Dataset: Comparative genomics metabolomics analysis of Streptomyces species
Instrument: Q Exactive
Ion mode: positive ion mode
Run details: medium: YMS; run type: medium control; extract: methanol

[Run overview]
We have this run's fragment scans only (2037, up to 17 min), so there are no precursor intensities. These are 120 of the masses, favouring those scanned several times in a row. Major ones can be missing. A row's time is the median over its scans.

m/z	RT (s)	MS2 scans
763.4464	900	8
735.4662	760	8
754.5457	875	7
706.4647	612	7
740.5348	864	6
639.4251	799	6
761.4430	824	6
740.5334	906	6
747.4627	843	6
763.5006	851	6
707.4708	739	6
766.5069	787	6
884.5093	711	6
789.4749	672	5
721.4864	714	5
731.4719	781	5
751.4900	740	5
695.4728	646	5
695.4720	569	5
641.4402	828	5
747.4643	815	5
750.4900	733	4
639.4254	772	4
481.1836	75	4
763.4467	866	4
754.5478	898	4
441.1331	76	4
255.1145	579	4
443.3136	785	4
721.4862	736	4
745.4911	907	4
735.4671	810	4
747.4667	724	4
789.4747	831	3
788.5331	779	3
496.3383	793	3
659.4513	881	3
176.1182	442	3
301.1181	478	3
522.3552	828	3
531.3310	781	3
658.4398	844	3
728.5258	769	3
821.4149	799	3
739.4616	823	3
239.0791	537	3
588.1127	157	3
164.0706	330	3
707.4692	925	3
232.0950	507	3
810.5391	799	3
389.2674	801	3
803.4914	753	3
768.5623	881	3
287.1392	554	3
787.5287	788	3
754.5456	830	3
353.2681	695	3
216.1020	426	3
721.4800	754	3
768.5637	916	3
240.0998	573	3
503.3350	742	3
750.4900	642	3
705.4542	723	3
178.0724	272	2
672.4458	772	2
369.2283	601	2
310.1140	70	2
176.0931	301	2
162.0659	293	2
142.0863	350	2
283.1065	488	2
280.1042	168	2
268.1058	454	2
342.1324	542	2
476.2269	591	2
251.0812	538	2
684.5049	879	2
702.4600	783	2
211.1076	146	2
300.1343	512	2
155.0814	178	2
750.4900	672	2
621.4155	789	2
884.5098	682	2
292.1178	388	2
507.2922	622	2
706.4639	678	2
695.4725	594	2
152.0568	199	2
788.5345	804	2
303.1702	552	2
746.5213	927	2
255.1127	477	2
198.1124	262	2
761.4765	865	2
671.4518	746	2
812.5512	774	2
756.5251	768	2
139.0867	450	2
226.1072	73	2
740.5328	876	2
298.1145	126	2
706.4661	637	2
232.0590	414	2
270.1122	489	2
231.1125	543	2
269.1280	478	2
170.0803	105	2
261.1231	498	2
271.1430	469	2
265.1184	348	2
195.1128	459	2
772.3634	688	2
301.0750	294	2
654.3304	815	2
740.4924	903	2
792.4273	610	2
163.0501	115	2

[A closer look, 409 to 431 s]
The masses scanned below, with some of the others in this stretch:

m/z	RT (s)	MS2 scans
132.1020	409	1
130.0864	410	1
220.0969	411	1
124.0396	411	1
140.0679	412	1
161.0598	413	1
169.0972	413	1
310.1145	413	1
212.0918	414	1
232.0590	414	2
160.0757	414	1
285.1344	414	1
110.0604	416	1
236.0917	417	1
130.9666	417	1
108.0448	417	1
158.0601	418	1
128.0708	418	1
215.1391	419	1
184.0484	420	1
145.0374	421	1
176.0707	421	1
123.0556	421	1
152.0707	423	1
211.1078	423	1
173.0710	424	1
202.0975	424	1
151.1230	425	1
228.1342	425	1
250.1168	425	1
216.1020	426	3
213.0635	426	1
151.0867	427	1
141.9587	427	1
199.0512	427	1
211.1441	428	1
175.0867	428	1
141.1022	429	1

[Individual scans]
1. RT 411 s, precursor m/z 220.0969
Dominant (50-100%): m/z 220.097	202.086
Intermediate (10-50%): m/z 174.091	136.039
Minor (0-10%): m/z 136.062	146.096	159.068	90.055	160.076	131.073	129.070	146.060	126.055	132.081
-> Composition C12H14NO3+; not identified further.
Assigned peaks: m/z 220.097 C12H14NO3+ (precursor); m/z 202.086 C12H12NO2+ (H2O lost); m/z 174.091 C11H12NO+ (CH2O2 lost); m/z 160.076 C10H10NO+ (C2H4O2 lost); m/z 146.096 C10H12N+ (C2H2O3 lost); m/z 136.039 C7H6NO2+ (C5H8O lost); m/z 129.070 C10H9+ (C2H5NO3 lost); m/z 90.055 C3H8NO2+

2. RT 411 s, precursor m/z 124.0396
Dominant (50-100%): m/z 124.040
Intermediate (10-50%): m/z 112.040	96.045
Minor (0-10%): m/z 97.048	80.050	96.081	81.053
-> Likely formula C6H5NO2 ([M+H]+, ion C6H6NO2+).
Assigned peaks: m/z 124.040 C6H6NO2+ (precursor); m/z 96.045 C5H6NO+ (CO lost); m/z 80.050 C5H6N+ (CO2 lost)

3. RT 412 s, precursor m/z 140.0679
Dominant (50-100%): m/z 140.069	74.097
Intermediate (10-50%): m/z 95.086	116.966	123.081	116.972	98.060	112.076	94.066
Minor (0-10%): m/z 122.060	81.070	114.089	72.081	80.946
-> Fragments with one fitting formula: 98.060 C5H8NO+, 81.070 C6H9+, 72.081 C4H10N+. Formula: undetermined. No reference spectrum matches.

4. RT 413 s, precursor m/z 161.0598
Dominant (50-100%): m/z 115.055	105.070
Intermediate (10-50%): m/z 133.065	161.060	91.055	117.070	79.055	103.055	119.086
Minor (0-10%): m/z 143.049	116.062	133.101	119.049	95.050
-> Likely formula C10H8O2 ([M+H]+, ion C10H9O2+).
Assigned peaks: m/z 161.060 C10H9O2+ (precursor); m/z 143.049 C10H7O+ (H2O lost); m/z 133.065 C9H9O+ (CO lost); m/z 119.049 C8H7O+ (C2H2O lost); m/z 117.070 C9H9+ (CO2 lost); m/z 115.055 C9H7+ (CH2O2 lost); m/z 105.070 C8H9+ (C2O2 lost); m/z 103.055 C8H7+ (C2H2O2 lost); m/z 95.050 C6H7O+ (C4H2O lost); m/z 91.055 C7H7+ (C3H2O2 lost); m/z 79.055 C6H7+ (C4H2O2 lost)

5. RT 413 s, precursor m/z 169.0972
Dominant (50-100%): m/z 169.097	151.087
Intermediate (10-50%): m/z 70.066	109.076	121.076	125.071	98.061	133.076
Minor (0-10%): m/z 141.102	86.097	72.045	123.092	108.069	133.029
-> [M+H]+ of C8H12N2O2; best candidate, uncertain: Cyclo(-Ala-Pro), CC1N=C(O)C2CCCN2C1=O.
Assigned peaks: m/z 169.097 C8H13N2O2+ (precursor); m/z 151.087 C8H11N2O+ (H2O lost); m/z 141.102 C7H13N2O+ (CO lost); m/z 133.076 C8H9N2+ (2 H2O lost); m/z 125.071 C6H9N2O+ (C2H4O lost); m/z 123.092 C7H11N2+ (CH2O2 lost); m/z 121.076 C7H9N2+ (CH4O2 lost); m/z 109.076 C6H9N2+ (C2H4O2 lost); m/z 98.061 C5H8NO+ (C3H5NO lost); m/z 86.097 C5H12N+ (C3HNO2 lost); m/z 72.045 C3H6NO+ (C5H7NO lost); m/z 70.066 C4H8N+ (C4H5NO2 lost)
Candidates for C8H12N2O2 [M+H]+, with the chance of each: Cyclo(-Ala-Pro), CC1N=C(O)C2CCCN2C1=O (0.53); N-ethenyl-N-[2-[ethenyl(formyl)amino]ethyl]formamide, C=CN(C=O)CCN(C=C)C=O (0.03); 3-[2-[[(Z)-3-oxoprop-1-enyl]amino]ethylamino]prop-2-enal, O=CC=CNCCNC=CC=O (0.03); something else (0.41)

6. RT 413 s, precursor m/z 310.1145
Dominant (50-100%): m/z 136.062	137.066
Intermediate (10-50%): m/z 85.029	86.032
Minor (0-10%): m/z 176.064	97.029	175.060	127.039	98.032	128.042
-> Likely formula C12H15N5O5 ([M+H]+, ion C12H16N5O5+). Likely class: Purine nucleosides.
Assigned peaks: m/z 175.060 C7H11O5+; m/z 136.062 C5H6N5+; m/z 127.039 C6H7O3+; m/z 97.029 C5H5O2+; m/z 85.029 C4H5O2+
Candidates for C12H15N5O5 [M+H]+, with the chance of each: CC(=O)OC1C(O)C(CO)OC1n1cnc2c(N)ncnc21 (0.17); CC(=O)OC1C(CO)OC(n2cnc3c(N)ncnc32)C1O (0.14); something else (0.69)

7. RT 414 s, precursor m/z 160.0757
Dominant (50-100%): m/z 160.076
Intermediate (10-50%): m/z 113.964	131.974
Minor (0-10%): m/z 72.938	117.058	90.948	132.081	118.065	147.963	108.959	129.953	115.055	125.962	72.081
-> Composition C10H10NO+; not identified further.

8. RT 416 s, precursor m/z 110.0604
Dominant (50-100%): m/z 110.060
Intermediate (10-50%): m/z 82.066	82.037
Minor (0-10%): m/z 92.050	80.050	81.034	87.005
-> Likely formula C6H7NO ([M+H]+, ion C6H8NO+).
Assigned peaks: m/z 110.060 C6H8NO+ (precursor); m/z 92.050 C6H6N+ (H2O lost); m/z 82.066 C5H8N+ (CO lost); m/z 81.034 C5H5O+ (CH3N lost); m/z 80.050 C5H6N+ (CH2O lost)

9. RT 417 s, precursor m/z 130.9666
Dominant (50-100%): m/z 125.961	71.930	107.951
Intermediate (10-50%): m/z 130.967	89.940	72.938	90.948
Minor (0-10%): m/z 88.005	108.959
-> Reads as inorganic or metal-containing ion.

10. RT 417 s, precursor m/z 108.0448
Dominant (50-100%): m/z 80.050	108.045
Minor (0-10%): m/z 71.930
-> Neutral losses: CO to 80.050. Fragments with one fitting formula: 80.050 C5H6N+. Formula: undetermined. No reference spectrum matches.

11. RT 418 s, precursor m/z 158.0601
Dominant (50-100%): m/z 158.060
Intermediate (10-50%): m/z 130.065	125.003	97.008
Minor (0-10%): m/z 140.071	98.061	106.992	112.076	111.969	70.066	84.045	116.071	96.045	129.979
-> Composition C10H8NO+; not identified further.

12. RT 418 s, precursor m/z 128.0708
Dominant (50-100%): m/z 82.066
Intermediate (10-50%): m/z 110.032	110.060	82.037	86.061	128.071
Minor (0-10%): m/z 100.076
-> Composition C6H10NO2+; not identified further.
Assigned peaks: m/z 128.071 C6H10NO2+ (precursor); m/z 110.060 C6H8NO+ (H2O lost); m/z 86.061 C4H8NO+ (C2H2O lost); m/z 82.066 C5H8N+ (CH2O2 lost)

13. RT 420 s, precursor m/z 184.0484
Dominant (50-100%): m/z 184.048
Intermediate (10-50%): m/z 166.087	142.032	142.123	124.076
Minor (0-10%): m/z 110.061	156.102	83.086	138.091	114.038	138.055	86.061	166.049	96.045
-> Ion formula probably C8H7N3NaO+. This ion alone may not settle the call.

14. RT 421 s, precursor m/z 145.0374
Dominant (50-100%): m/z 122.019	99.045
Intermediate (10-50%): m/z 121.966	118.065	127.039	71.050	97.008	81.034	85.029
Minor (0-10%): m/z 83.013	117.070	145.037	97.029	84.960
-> Composition C6H6N2NaO+; not identified further. This ion alone may not settle the call. Some main peaks are unassigned, so the spectrum may be mixed.

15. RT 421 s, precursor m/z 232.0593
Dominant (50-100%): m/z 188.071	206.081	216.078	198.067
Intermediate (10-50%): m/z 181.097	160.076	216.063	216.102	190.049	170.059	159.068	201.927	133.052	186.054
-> Neutral losses: C2H2O to 190.049, CO2 to 188.071, CH2O2 to 186.054. Formula: undetermined. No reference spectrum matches.

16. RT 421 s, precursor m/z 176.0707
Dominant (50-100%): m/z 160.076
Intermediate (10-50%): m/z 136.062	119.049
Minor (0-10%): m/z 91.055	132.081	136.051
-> Composition C10H10NO2+; not identified further.

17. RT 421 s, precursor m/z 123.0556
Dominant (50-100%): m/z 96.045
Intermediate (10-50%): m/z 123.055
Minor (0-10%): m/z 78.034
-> Likely formula C6H6N2O ([M+H]+, ion C6H7N2O+). Likely class: Pyridines and derivatives.
Assigned peaks: m/z 123.055 C6H7N2O+ (precursor); m/z 96.045 C5H6NO+ (HCN lost)
Candidates for C6H6N2O [M+H]+, with the chance of each: Nicotinamide, NC(=O)c1cccnc1 (0.25); Picolinamide, NC(=O)c1ccccn1 (0.11); something else (0.64)

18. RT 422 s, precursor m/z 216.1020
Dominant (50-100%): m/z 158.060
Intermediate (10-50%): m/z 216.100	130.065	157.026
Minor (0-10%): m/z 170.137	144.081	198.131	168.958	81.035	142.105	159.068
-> Composition C13H14NO2+; not identified further.
Assigned peaks: m/z 216.100 C13H14NO2+ (precursor); m/z 158.060 C10H8NO+ (C3H6O lost); m/z 144.081 C10H10N+ (C3H4O2 lost); m/z 130.065 C9H8N+ (C4H6O2 lost)

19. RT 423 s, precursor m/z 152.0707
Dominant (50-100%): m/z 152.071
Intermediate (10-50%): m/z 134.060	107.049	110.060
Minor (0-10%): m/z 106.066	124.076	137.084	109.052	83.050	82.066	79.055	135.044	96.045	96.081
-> Level 3: related to the [M+H-H2O]+ ion of 3,4-dihydroxyphenylglycol, OCC(O)c1ccc(O)c(O)c1, with +HN -O (-0.9840 Da). That gives C8H10NO2+. The link is tentative.
Assigned peaks: m/z 152.071 C8H10NO2+ (precursor); m/z 135.044 C8H7O2+ (NH3 lost); m/z 134.060 C8H8NO+ (H2O lost); m/z 124.076 C7H10NO+ (CO lost); m/z 110.060 C6H8NO+ (C2H2O lost); m/z 107.049 C7H7O+ (CH3NO lost); m/z 106.066 C7H8N+ (CH2O2 lost); m/z 96.081 C6H10N+ (C2O2 lost); m/z 83.050 C5H7O+ (C3H3NO lost); m/z 82.066 C5H8N+ (C3H2O2 lost); m/z 79.055 C6H7+ (C2H3NO2 lost)

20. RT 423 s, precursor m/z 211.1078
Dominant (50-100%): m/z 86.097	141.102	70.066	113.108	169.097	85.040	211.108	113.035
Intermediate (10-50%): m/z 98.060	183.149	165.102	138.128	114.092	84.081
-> Composition C10H15N2O3+; not identified further. Likely class: Carboxylic acids and derivatives.
Assigned peaks: m/z 211.108 C10H15N2O3+ (precursor); m/z 169.097 C8H13N2O2+ (C2H2O lost); m/z 165.102 C9H13N2O+ (CH2O2 lost); m/z 141.102 C7H13N2O+ (C3H2O2 lost); m/z 114.092 C6H12NO+ (C4H3NO2 lost); m/z 113.108 C6H13N2+ (C4H2O3 lost); m/z 113.035 C4H5N2O2+ (C6H10O lost); m/z 98.060 C5H8NO+; m/z 86.097 C5H12N+; m/z 85.040 C3H5N2O+; m/z 84.081 C5H10N+; m/z 70.066 C4H8N+

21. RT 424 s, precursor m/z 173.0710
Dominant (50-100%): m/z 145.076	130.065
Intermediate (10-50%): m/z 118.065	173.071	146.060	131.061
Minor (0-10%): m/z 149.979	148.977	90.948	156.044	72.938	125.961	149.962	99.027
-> Composition C10H9N2O+; not identified further.
Assigned peaks: m/z 173.071 C10H9N2O+ (precursor); m/z 156.044 C10H6NO+ (NH3 lost); m/z 146.060 C9H8NO+ (HCN lost); m/z 145.076 C9H9N2+ (CO lost); m/z 131.061 C8H7N2+ (C2H2O lost); m/z 130.065 C9H8N+ (HNCO lost); m/z 118.065 C8H8N+ (C2HNO lost)

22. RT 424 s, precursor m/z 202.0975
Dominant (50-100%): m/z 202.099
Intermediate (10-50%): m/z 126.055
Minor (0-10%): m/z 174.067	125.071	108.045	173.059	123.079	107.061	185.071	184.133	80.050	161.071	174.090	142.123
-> Ion formula probably C11H12N3O+.
Assigned peaks: m/z 202.099 C11H12N3O+ (precursor); m/z 185.071 C11H9N2O+ (NH3 lost); m/z 174.067 C9H8N3O+ (C2H4 lost); m/z 173.059 C9H7N3O+•; m/z 161.071 C9H9N2O+ (C2H3N lost); m/z 125.071 C6H9N2O+ (C5H3N lost); m/z 123.079 C6H9N3+•; m/z 108.045 C6H6NO+ (C5H6N2 lost); m/z 107.061 C6H7N2+ (C5H5NO lost); m/z 80.050 C5H6N+

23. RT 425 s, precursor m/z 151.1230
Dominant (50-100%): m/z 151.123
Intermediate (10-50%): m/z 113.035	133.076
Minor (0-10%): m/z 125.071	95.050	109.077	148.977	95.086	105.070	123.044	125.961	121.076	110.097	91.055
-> Ion formula probably C9H15N2+. The call may need more than this one scan.

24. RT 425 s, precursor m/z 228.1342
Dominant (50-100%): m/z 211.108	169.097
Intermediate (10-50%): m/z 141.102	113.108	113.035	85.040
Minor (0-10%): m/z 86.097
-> Likely formula C10H17N3O3 ([M+H]+, ion C10H18N3O3+). Likely class: Carboxylic acids and derivatives.
Assigned peaks: m/z 211.108 C10H15N2O3+ (NH3 lost); m/z 169.097 C8H13N2O2+ (C2H5NO lost); m/z 141.102 C7H13N2O+ (C3H5NO2 lost); m/z 113.108 C6H13N2+; m/z 113.035 C4H5N2O2+; m/z 85.040 C3H5N2O+
Candidates for C10H17N3O3 [M+H]+, with the chance of each: Cordycedipeptide A, CCC(C)C1NC(=O)C(CC(N)=O)NC1=O (0.39); CC(C)CC1NC(=O)C(CC(N)=O)NC1=O (0.20); something else (0.41)

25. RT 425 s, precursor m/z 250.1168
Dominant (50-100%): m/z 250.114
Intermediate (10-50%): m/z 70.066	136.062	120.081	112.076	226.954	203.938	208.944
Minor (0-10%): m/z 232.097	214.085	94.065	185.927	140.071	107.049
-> Elutes with scan 24, and the two masses fit one molecule, C10H17N3O3, as [M+H]+ there and [M+Na]+ here. Going by this scan only: Fragments with one fitting formula: 140.071 C7H10NO2+, 120.081 C8H10N+, 112.076 C6H10NO+, 107.049 C7H7O+, 94.065 C6H8N+. Commonly read as 120.081 (phenylalanine immonium), though other structures fit. Formula: undetermined. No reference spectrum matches.

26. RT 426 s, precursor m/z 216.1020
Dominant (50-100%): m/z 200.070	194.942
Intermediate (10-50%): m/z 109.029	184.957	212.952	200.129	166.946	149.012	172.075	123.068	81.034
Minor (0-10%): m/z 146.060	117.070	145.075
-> Composition C13H14NO2+; not identified further. Some main peaks are unassigned, so the spectrum may be mixed.

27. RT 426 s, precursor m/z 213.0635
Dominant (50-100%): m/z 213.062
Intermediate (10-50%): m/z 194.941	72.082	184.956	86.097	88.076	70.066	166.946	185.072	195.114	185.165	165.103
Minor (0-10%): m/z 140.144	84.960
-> Fragments with one fitting formula: 88.076 C4H10NO+. Formula: undetermined. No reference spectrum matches.

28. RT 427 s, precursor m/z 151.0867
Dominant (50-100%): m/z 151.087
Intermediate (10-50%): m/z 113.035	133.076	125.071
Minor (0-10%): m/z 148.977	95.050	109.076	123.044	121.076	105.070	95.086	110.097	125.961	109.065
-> Composition C8H11N2O+; not identified further.
Assigned peaks: m/z 151.087 C8H11N2O+ (precursor); m/z 133.076 C8H9N2+ (H2O lost); m/z 125.071 C6H9N2O+ (C2H2 lost); m/z 121.076 C7H9N2+ (CH2O lost); m/z 109.076 C6H9N2+ (C2H2O lost); m/z 109.065 C7H9O+ (CH2N2 lost); m/z 95.086 C7H11+ (CN2O lost); m/z 95.050 C6H7O+ (C2H4N2 lost)

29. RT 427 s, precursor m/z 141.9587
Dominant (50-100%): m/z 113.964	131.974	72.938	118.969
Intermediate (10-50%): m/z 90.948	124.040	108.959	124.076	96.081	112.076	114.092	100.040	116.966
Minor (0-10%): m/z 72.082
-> Reads as inorganic or metal-containing ion.

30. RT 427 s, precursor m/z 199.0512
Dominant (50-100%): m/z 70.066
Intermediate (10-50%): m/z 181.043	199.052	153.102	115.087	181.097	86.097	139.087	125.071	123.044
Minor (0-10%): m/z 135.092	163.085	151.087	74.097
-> Fragments with one fitting formula: 125.071 C6H9N2O+, 123.044 C7H7O2+. Formula: undetermined. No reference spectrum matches.

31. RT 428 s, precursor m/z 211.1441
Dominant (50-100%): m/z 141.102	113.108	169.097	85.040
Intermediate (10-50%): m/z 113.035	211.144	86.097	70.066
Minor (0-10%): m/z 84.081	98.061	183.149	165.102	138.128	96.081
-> Likely formula C11H18N2O2 ([M+H]+, ion C11H19N2O2+). Likely class: Carboxylic acids and derivatives.
Assigned peaks: m/z 211.144 C11H19N2O2+ (precursor); m/z 183.149 C10H19N2O+ (CO lost); m/z 169.097 C8H13N2O2+ (C3H6 lost); m/z 165.102 C9H13N2O+ (C2H6O lost); m/z 141.102 C7H13N2O+ (C4H6O lost); m/z 138.128 C9H16N+ (C2H3NO2 lost); m/z 113.108 C6H13N2+ (C5H6O2 lost); m/z 113.035 C4H5N2O2+ (C7H14 lost); m/z 98.061 C5H8NO+; m/z 86.097 C5H12N+; m/z 85.040 C3H5N2O+; m/z 84.081 C5H10N+; m/z 70.066 C4H8N+
Candidates for C11H18N2O2 [M+H]+, with the chance of each: Cyclo(proline-leucine), CC(C)CC1NC(=O)C2CCCN2C1=O (0.22); something else (0.78)

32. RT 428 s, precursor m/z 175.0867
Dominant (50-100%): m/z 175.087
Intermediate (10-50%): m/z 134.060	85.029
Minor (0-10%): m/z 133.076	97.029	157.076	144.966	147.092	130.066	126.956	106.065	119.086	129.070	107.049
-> Composition C10H11N2O+; not identified further.
Assigned peaks: m/z 175.087 C10H11N2O+ (precursor); m/z 157.076 C10H9N2+ (H2O lost); m/z 147.092 C9H11N2+ (CO lost); m/z 134.060 C8H8NO+ (C2H3N lost); m/z 133.076 C8H9N2+ (C2H2O lost); m/z 130.066 C9H8N+ (CH3NO lost); m/z 119.086 C9H11+ (CN2O lost); m/z 107.049 C7H7O+ (C3H4N2 lost); m/z 106.065 C7H8N+ (C3H3NO lost)

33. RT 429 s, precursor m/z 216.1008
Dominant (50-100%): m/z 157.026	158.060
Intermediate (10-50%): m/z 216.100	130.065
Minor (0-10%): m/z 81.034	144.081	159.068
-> Fragments with one fitting formula: 130.065 C9H8N+, 81.034 C5H5O+. Commonly read as 130.065 (indole methylene), though other structures fit. Formula: undetermined. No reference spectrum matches.

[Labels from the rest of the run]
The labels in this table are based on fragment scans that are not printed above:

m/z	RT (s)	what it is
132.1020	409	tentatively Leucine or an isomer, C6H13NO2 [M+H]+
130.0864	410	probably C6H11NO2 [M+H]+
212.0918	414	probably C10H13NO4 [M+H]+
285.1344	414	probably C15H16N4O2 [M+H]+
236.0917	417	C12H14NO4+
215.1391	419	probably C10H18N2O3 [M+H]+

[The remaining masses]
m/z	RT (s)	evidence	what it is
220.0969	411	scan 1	C12H14NO3+
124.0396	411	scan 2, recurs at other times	probably C6H5NO2 [M+H]+ (perhaps background, or a peak's tail)
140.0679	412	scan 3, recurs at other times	unknown (perhaps background, or a peak's tail)
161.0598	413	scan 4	probably C10H8O2 [M+H]+
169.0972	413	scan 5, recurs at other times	tentatively Cyclo(-Ala-Pro), C8H12N2O2 [M+H]+ (perhaps background, or a peak's tail)
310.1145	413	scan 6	probably C12H15N5O5 [M+H]+
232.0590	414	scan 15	unknown
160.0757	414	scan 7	probably C10H10NO+
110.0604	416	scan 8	probably C6H7NO [M+H]+
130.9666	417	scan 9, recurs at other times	probably an inorganic or metal-containing ion (perhaps background, or a peak's tail)
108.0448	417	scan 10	unknown
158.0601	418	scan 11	probably C10H8NO+
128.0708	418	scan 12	C6H10NO2+
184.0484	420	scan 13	tentatively C8H7N3NaO+
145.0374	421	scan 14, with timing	probably [M+Na]+ of the molecule that gives 123.0556 (C6H6N2O)
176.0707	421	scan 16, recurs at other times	probably C10H10NO2+ (perhaps background, or a peak's tail)
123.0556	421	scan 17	probably C6H6N2O [M+H]+
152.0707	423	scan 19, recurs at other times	C8H10NO2+ (perhaps background, or a peak's tail)
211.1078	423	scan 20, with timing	probably [M+H-NH3]+ of the molecule that gives 228.1342 (C10H17N3O3)
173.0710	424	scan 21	C10H9N2O+
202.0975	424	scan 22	tentatively C11H12N3O+
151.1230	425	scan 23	tentatively C9H15N2+
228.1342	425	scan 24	probably C10H17N3O3 [M+H]+
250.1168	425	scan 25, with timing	probably [M+Na]+ of the molecule that gives 228.1342 (C10H17N3O3)
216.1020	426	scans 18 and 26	C13H14NO2+
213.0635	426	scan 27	unknown
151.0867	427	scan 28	C8H11N2O+
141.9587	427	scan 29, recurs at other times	probably an inorganic or metal-containing ion (perhaps background, or a peak's tail)
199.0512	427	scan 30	unknown
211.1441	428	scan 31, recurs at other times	probably C11H18N2O2 [M+H]+ (perhaps background, or a peak's tail)
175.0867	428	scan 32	C10H11N2O+
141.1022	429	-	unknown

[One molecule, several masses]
- At 421 s, 2 masses probably come from one molecule, C6H6N2O: 123.0556 [M+H]+ and 145.0374 [M+Na]+.
- At 425 s, 3 masses probably come from one molecule, C10H17N3O3: 228.1342 [M+H]+, 250.1168 [M+Na]+ and 211.1078 [M+H-NH3]+.